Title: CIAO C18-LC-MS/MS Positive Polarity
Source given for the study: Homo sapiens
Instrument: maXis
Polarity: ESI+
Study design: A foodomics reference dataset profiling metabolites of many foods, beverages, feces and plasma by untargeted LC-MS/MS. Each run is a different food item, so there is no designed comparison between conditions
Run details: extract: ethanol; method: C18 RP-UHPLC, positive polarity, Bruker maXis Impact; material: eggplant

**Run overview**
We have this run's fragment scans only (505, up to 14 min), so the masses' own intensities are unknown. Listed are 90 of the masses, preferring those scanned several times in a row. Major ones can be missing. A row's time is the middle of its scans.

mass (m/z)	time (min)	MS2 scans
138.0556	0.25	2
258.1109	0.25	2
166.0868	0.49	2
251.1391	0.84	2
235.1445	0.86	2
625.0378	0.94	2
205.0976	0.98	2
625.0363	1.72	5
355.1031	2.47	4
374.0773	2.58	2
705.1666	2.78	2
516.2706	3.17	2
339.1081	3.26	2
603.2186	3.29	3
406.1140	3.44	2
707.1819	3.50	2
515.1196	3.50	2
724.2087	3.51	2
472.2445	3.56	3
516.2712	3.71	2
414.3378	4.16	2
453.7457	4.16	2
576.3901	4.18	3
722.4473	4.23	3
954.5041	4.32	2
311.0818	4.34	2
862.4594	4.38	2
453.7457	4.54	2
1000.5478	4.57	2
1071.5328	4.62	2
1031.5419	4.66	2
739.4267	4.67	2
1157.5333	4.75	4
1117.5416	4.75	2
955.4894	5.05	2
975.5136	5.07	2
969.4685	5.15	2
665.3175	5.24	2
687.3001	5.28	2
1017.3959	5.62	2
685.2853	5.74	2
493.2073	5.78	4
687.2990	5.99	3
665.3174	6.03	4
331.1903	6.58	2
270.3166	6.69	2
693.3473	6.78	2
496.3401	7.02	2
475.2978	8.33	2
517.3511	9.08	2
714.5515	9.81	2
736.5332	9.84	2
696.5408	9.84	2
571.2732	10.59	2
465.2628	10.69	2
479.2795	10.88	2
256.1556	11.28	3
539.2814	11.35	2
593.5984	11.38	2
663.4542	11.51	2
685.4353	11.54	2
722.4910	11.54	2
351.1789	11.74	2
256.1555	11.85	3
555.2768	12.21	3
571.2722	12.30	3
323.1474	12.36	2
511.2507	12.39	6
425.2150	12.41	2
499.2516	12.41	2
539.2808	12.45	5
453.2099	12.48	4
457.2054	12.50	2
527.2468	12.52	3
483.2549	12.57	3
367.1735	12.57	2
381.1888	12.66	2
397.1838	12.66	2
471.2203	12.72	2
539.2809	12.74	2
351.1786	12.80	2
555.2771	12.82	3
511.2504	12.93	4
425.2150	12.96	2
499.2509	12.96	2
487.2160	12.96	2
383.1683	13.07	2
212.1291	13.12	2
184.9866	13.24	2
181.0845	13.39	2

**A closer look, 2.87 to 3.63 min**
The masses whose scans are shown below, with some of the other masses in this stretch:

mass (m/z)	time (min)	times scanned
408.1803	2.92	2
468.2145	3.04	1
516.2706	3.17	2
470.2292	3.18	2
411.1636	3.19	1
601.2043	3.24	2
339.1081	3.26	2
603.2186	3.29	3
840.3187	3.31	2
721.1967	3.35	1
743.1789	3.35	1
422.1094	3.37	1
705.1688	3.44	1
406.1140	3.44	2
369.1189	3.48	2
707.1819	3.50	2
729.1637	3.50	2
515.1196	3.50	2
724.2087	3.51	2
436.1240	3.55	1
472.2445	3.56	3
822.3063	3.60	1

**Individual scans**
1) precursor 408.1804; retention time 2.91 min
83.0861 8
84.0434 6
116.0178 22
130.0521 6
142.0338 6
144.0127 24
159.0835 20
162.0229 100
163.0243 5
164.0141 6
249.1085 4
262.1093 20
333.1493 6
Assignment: Likely formula C16H29N3O7S ([M+H]+, ion C16H30N3O7S+). Confidence 0.98. Likely class: Carboxylic acids and derivatives.
Peak formulas, by exact mass: 83.0861: C6H11+; 84.0434: C4H6NO+; 116.0178: C4H6NOS+; 130.0521: C5H8NO3+; 144.0127: C5H6NO2S+; 162.0229: C5H8NO3S+; 262.1093: C14H16NO4+; 333.1493: C14H25N2O5S+ (loss of C2H5NO2)

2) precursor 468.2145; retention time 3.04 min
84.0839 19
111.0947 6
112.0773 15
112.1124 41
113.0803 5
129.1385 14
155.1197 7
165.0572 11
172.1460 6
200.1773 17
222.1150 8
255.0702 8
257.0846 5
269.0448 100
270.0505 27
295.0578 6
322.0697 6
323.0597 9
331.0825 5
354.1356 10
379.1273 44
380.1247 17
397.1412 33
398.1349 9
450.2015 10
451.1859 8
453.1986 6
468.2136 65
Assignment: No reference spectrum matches. Ranked ion formulas (unconfirmed): C25H30N3O6+ 0.79. Top candidate: [M+H]+ of C25H29N3O6. Under C25H30N3O6+: assigned product ions: 451.1859 C25H27N2O6+, 450.2015 C25H28N3O5+, 398.1349 C20H20N3O6+, 397.1412 C21H21N2O6+, 380.1247 C20H18N3O5+, 379.1273 C21H19N2O5+, 354.1356 C20H20NO5+, 323.0597 C18H11O6+, 322.0697 C18H12NO5+, 269.0448 C15H9O5+, 222.1150 C12H16NO3+, 200.1773 C10H22N3O+, 172.1460 C8H18N3O+, 165.0572 C9H9O3+, 155.1197 C8H15N2O+, 129.1385 C7H17N2+, 112.1124 C7H14N+, 112.0773 C6H10NO+.

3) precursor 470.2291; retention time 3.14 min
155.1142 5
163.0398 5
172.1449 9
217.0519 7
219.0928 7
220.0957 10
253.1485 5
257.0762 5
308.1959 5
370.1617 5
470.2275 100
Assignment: Likely formula C25H31N3O6 ([M+H]+, ion C25H32N3O6+). Confidence 0.91.
Peak formulas, by exact mass: 163.0398: C9H7O3+; 172.1449: C8H18N3O+; 217.0519: C12H9O4+; 219.0928: C15H11N2+; 257.0762: C10H13N2O6+; 470.2275: C25H32N3O6+ precursor

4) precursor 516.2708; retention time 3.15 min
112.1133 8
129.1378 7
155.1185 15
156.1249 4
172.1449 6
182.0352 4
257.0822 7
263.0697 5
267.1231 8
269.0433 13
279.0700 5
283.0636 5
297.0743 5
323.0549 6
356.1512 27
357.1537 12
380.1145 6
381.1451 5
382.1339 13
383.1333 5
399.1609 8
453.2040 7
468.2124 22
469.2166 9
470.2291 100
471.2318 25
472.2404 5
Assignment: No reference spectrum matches. Formula: undetermined. Mass differences fit C2H6O to 470.2291. Low-mass fragments fit 129.1378 C7H17N2+, 112.1133 C7H14N+.

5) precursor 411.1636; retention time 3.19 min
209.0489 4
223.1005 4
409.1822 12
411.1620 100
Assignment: Tentative composition C18H28NaO9+. This scan alone may not settle the call.

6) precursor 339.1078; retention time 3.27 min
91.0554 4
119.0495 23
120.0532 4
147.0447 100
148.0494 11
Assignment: C16H18O8, seen as [M+H]+. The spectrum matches 1,3,4-trihydroxy-5-[(E)-3-(4-hydroxyphenyl)prop-2-enoyl]oxycyclohexane-1-carboxylic acid, O=C(C=Cc1ccc(O)cc1)OC1CC(O)(C(=O)O)CC(O)C1O (MSI level 2). The isomer 4-P-Coumaroylquinic acid (O=C(C=Cc1ccc(O)cc1)OC1C(O)CC(O)(C(=O)O)CC1O) fits about as well. (Organic oxygen compounds > Organooxygen compounds).
Peak formulas, by exact mass: 91.0554: C7H7+; 119.0495: C8H7O+; 147.0447: C9H7O2+

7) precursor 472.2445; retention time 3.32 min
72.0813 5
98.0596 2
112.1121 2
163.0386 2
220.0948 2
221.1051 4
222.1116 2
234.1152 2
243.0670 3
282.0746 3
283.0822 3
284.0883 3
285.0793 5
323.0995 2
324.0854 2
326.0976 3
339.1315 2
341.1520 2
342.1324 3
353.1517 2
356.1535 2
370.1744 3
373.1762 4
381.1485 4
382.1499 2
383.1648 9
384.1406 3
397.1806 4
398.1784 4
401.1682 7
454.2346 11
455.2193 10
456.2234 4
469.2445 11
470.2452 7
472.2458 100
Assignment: Likely formula C25H33N3O6 ([M+H]+, ion C25H34N3O6+). This scan alone may not settle the call. Confidence 0.75.
Peak formulas, by exact mass: 72.0813: C4H10N+; 98.0596: C5H8NO+; 112.1121: C7H14N+; 220.0948: C7H14N3O5+; 221.1051: C9H17O6+; 234.1152: C13H16NO3+; 243.0670: C14H11O4+; 282.0746: C11H12N3O6+; 284.0883: C11H14N3O6+; 285.0793: C16H13O5+; 342.1324: C19H20NO5+; 353.1517: C20H21N2O4+; 370.1744: C20H24N3O4+; 373.1762: C20H25N2O5+ (loss of C5H9NO); 454.2346: C25H32N3O5+ (loss of H2O); 455.2193: C25H31N2O6+ (loss of NH3); 472.2458: C25H34N3O6+ precursor
Structure candidates for C25H33N3O6 [M+H]+, most likely first: O=C(C=Cc1ccc(O)c(O)c1)NCCCNCCCCNC(=O)CCc1ccc(O)c(O)c1, p=36%; O=C(C=Cc1ccc(O)c(O)c1)NCCCCNCCCNC(=O)CCc1ccc(O)c(O)c1, p=10%; not listed, p=54%

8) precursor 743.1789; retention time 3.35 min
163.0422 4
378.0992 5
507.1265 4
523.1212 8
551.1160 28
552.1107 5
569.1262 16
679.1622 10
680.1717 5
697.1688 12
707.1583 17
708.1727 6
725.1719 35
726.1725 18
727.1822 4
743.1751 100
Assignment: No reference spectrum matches. Ranked ion formulas (unconfirmed): C42H31O13+ 0.62; C30H35N2O20+ 0.36. Top candidate: [M+H]+ of C42H30O13. Under C42H31O13+: assigned ions: 725.1719 C42H29O12+, 707.1583 C42H27O11+, 697.1688 C41H29O11+, 679.1622 C41H27O10+. Mass differences fit H2O to 725.1719, 2 H2O to 707.1583, CH2O2 + H2O to 679.1622.

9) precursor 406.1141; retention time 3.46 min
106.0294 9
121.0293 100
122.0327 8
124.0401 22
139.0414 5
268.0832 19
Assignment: Likely formula C19H19NO9 ([M+H]+, ion C19H20NO9+). Confidence 0.98.
Peak formulas, by exact mass: 106.0294: C6H4NO+; 121.0293: C7H5O2+; 124.0401: C6H6NO2+; 139.0414: C7H7O3+; 268.0832: C12H14NO6+
Structure candidates for C19H19NO9 [M+H]+, most likely first: O=C(OCC1OC(OC(=O)c2ccc(O)cc2)C(O)C(O)C1O)c1cccnc1 (in silico), p=16%; O=C(OCC1OC(OC(=O)c2cccnc2)C(O)C(O)C1O)c1ccc(O)cc1 (in silico), p=3%; not listed, p=81%

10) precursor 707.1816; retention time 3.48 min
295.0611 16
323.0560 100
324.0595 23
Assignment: Tentative composition C32H35O18+. Confidence 0.80.
Peak formulas, by exact mass: 295.0611: C17H11O5+; 323.0560: C18H11O6+

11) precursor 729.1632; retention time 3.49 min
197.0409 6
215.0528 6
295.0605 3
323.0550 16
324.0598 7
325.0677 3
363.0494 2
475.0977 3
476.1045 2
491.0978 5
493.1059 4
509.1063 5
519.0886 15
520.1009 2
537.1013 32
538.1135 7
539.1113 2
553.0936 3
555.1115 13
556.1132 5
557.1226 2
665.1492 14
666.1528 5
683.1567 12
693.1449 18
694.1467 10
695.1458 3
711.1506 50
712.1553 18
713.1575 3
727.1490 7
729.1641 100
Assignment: Tentative composition C32H34NaO18+. Confidence 0.59.
Peak formulas, by exact mass: 215.0528: C7H12NaO6+; 519.0886: C25H20NaO11+; 539.1113: C23H23O15+; 553.0936: C25H22NaO13+; 557.1226: C23H25O16+; 665.1492: C31H30NaO15+ (loss of CH2O2 + H2O); 683.1567: C31H32NaO16+ (loss of CH2O2); 711.1506: C32H32NaO17+ (loss of H2O); 729.1641: C32H34NaO18+ precursor
Structure candidates for C32H34O18 [M+Na]+, most likely first: O=C(OC1CC(O)(C(=O)O)CC(O)C1O)C1=Cc2cc(O)c(O)cc2C(c2ccc(O)c(O)c2)C1C(=O)OC1CC(O)(C(=O)O)CC(O)C1O, p=14%; O=C(C=Cc1cc(O)c2c(c1)C(C(=O)OC1CC(O)(C(=O)O)CC(O)C1O)C(c1ccc(O)c(O)c1)O2)OC1CC(O)(C(=O)O)CC(O)C1O, p=7%; O=C(C=Cc1cc(O)c2c(c1)C(c1ccc(O)c(O)c1)C(C(=O)OC1CC(O)(C(=O)O)CC(O)C1O)O2)OC1CC(O)(C(=O)O)CC(O)C1O, p=5%; O=C(C=Cc1cc(O)c(O)c(-c2cc(C=CC(=O)OC3CC(O)(C(=O)O)CC(O)C3O)cc(O)c2O)c1)OC1CC(O)(C(=O)O)CC(O)C1O, p=4%; O=C(C=Cc1ccc(O)c2c1C(C(=O)OC1CC(O)(C(=O)O)CC(O)C1O)C(c1ccc(O)c(O)c1)O2)OC1CC(O)(C(=O)O)CC(O)C1O, p=3%; not listed, p=67%

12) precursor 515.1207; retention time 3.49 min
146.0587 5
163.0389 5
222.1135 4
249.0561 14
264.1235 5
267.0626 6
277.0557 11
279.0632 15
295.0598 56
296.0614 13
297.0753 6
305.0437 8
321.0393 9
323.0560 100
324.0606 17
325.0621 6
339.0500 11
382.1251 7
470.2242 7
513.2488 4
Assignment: Likely formula C25H22O12 ([M+H]+, ion C25H23O12+). Confidence 0.79.
Peak formulas, by exact mass: 163.0389: C9H7O3+; 249.0561: C16H9O3+; 277.0557: C10H13O9+; 295.0598: C17H11O5+; 297.0753: C17H13O5+; 323.0560: C18H11O6+; 339.0500: C18H11O7+

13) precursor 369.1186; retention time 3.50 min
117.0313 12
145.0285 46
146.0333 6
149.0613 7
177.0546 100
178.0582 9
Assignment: 4-Feruloylquinic acid, C17H20O9, [M+H]+, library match (level 2). SMILES COc1cc(C=CC(=O)OC2C(O)CC(O)(C(=O)O)CC2O)ccc1O The spectrum does not separate it from 3-O-Feruloylquinic acid (COc1cc(C=CC(=O)OC2CC(O)(C(=O)O)CC(O)C2O)ccc1O). Class: Organooxygen compounds.
Peak formulas, by exact mass: 145.0285: C9H5O2+; 149.0613: C9H9O2+; 177.0546: C10H9O3+

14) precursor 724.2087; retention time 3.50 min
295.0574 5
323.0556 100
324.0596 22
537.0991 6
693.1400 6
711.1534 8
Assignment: Tentative composition C32H38NO18+. Another ion of the same compound would help confirm this. Confidence 0.73.
Peak formulas, by exact mass: 323.0556: C18H11O6+

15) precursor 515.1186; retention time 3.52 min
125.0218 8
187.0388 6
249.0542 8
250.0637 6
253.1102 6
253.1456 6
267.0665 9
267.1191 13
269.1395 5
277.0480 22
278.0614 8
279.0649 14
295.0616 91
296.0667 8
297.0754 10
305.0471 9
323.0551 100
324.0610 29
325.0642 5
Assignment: Likely formula C25H22O12 ([M+H]+, ion C25H23O12+). Confidence 0.78.
Peak formulas, by exact mass: 187.0388: C11H7O3+; 249.0542: C16H9O3+; 253.1102: C13H17O5+; 267.0665: C16H11O4+; 267.1191: C21H15+; 279.0649: C17H11O4+; 295.0616: C17H11O5+; 297.0754: C17H13O5+; 323.0551: C18H11O6+

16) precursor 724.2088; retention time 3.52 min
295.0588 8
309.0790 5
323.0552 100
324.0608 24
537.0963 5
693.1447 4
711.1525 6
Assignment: Likely formula C32H34O18 ([M+NH4]+, ion C32H38NO18+). Another ion of the same compound would help confirm this. Confidence 0.91.
Peak formulas, by exact mass: 309.0790: C18H13O5+; 323.0552: C18H11O6+

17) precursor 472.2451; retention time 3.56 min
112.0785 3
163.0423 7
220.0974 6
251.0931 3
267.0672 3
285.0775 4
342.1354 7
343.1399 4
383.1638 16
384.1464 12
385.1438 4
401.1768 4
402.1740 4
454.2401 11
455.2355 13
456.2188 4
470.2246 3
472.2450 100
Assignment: Likely formula C25H33N3O6 ([M+H]+, ion C25H34N3O6+). This scan alone may not settle the call. Confidence 0.88.
Peak formulas, by exact mass: 220.0974: C12H14NO3+; 251.0931: C13H15O5+; 267.0672: C16H11O4+; 285.0775: C16H13O5+; 342.1354: C19H20NO5+; 383.1638: C21H23N2O5+ (loss of C4H11NO); 384.1464: C21H22NO6+ (loss of C4H12N2); 385.1438: C20H21N2O6+ (loss of C5H13N); 454.2401: C25H32N3O5+ (loss of H2O); 456.2188: C24H30N3O6+ (loss of CH4); 472.2450: C25H34N3O6+ precursor
Structure candidates for C25H33N3O6 [M+H]+, most likely first: O=C1CCc2cc(O)c(O)cc2C(c2ccc(O)c(O)c2)CC(=O)NCCCCNCCCN1, p=22%; O=C(C=Cc1ccc(O)c(O)c1)NCCCCNCCCNC(=O)CCc1ccc(O)c(O)c1, p=20%; NCCCNCCCCN(C(=O)C=Cc1ccc(O)c(O)c1)C(=O)CCc1ccc(O)c(O)c1, p=4%; not listed, p=54%

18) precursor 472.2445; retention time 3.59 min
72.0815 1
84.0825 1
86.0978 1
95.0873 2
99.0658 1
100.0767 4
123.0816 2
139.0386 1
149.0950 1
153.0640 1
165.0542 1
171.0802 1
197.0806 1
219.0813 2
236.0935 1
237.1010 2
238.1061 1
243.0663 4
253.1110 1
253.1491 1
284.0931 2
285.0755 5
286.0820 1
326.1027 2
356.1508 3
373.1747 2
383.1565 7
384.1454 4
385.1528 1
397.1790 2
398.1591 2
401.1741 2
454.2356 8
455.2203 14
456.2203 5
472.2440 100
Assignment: Tentative composition C25H34N3O6+. Confidence 0.80.
Peak formulas, by exact mass: 72.0815: C4H10N+; 84.0825: C5H10N+; 86.0978: C5H12N+; 95.0873: C7H11+; 100.0767: C5H10NO+; 123.0816: C8H11O+; 219.0813: C16H11O+; 236.0935: C12H14NO4+; 243.0663: C14H11O4+; 284.0931: C16H14NO4+; 285.0755: C16H13O5+; 286.0820: C14H12N3O4+; 326.1027: C18H16NO5+; 356.1508: C20H22NO5+; 373.1747: C20H25N2O5+ (loss of C5H9NO); 384.1454: C21H22NO6+ (loss of C4H12N2); 397.1790: C22H25N2O5+ (loss of C3H9NO); 398.1591: C22H24NO6+ (loss of C3H10N2); 401.1741: C21H25N2O6+ (loss of C4H9N); 454.2356: C25H32N3O5+ (loss of H2O); 455.2203: C25H31N2O6+ (loss of NH3); 472.2440: C25H34N3O6+ precursor

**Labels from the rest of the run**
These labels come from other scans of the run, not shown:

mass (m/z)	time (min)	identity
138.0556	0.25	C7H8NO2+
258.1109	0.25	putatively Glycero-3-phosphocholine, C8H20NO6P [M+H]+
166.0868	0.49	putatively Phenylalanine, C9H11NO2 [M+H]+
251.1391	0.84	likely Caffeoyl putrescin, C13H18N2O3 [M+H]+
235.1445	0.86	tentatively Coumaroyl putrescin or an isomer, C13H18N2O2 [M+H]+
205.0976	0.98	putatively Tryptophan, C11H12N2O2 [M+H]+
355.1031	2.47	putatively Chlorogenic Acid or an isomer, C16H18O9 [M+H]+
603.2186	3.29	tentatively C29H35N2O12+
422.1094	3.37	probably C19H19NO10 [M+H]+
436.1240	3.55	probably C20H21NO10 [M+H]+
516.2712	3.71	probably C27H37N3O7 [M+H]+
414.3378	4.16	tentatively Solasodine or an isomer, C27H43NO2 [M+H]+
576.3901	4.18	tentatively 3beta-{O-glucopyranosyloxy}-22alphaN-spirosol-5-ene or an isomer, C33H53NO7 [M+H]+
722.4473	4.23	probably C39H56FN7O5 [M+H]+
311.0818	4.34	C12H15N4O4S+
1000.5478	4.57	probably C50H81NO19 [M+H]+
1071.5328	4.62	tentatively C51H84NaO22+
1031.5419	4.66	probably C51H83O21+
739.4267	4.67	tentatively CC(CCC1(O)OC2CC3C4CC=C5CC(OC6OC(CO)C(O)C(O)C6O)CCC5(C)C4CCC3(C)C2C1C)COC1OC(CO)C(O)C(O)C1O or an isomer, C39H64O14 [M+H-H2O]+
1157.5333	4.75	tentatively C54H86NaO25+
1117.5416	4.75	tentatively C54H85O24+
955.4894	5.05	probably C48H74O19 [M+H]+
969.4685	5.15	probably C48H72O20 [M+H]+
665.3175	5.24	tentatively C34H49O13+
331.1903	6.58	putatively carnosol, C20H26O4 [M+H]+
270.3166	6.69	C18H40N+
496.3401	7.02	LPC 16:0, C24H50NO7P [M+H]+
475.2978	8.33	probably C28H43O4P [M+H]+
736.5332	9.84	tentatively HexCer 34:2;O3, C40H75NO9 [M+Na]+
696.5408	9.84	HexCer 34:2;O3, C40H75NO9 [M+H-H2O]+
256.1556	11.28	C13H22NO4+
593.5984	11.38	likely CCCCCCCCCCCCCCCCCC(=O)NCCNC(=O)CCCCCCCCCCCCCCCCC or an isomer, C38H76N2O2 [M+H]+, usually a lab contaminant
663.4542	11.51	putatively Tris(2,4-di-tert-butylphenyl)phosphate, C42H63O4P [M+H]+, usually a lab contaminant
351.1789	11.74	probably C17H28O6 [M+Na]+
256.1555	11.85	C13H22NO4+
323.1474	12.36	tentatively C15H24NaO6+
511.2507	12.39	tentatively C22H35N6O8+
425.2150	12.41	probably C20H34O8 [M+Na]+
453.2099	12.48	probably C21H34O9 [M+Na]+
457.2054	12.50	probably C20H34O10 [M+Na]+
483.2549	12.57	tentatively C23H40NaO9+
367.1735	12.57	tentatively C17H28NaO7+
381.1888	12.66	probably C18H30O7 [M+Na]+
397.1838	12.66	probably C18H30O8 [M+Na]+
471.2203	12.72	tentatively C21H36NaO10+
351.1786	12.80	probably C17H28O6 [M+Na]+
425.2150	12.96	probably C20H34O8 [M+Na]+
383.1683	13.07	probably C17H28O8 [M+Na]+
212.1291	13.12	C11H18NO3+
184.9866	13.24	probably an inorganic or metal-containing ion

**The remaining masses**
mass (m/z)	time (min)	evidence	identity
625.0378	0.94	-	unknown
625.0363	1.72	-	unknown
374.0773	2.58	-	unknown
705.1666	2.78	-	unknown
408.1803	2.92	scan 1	probably C16H29N3O7S [M+H]+
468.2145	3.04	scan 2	unknown
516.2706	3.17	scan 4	unknown
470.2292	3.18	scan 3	probably C25H31N3O6 [M+H]+
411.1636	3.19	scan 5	tentatively C18H28NaO9+
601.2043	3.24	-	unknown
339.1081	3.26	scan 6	putatively 1,3,4-trihydroxy-5-[(E)-3-(4-hydroxyphenyl)prop-2-enoyl]oxycyclohexane-1-carboxylic acid or an isomer, C16H18O8 [M+H]+
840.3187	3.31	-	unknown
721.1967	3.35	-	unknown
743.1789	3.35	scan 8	unknown
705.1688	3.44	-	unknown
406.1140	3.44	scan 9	probably C19H19NO9 [M+H]+
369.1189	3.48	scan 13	putatively 4-Feruloylquinic acid or an isomer, C17H20O9 [M+H]+
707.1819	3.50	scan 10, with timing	probably [M+H]+ of the molecule that gives 724.2087 (C32H34O18)
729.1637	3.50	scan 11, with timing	probably [M+Na]+ of the molecule that gives 724.2087 (C32H34O18)
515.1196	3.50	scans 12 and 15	probably C25H22O12 [M+H]+
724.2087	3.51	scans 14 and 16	probably C32H34O18 [M+NH4]+
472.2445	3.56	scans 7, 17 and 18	probably C25H33N3O6 [M+H]+
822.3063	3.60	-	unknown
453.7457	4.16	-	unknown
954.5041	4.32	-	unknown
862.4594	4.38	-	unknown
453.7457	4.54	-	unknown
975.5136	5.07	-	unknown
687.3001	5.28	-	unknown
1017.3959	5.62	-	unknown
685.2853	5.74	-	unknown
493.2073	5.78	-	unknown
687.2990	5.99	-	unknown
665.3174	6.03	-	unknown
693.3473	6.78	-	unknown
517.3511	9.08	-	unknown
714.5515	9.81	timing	probably [M+H]+ of the molecule that gives 696.5408 (HexCer 34:2;O3)
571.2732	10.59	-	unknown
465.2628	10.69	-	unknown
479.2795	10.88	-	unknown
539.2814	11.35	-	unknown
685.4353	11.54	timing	probably [M+Na]+ of the molecule that gives 663.4542 (putatively Tris(2,4-di-tert-butylphenyl)phosphate), usually a lab contaminant
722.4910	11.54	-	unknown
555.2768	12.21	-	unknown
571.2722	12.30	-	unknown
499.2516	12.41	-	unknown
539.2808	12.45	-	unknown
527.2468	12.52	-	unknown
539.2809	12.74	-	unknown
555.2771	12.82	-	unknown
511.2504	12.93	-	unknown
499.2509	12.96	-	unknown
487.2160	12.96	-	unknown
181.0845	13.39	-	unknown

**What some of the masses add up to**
- At 3.51 min, 3 masses probably come from one molecule, C32H34O18: 724.2087 [M+NH4]+, 707.1819 [M+H]+ and 729.1637 [M+Na]+.
- At 9.84 min, 2 masses probably come from one molecule, HexCer 34:2;O3 (C40H75NO9): 696.5408 [M+H-H2O]+ and 714.5515 [M+H]+.
- At 11.51 min, 2 masses probably come from one molecule, putatively Tris(2,4-di-tert-butylphenyl)phosphate (C42H63O4P), usually a lab contaminant: 663.4542 [M+H]+ and 685.4353 [M+Na]+.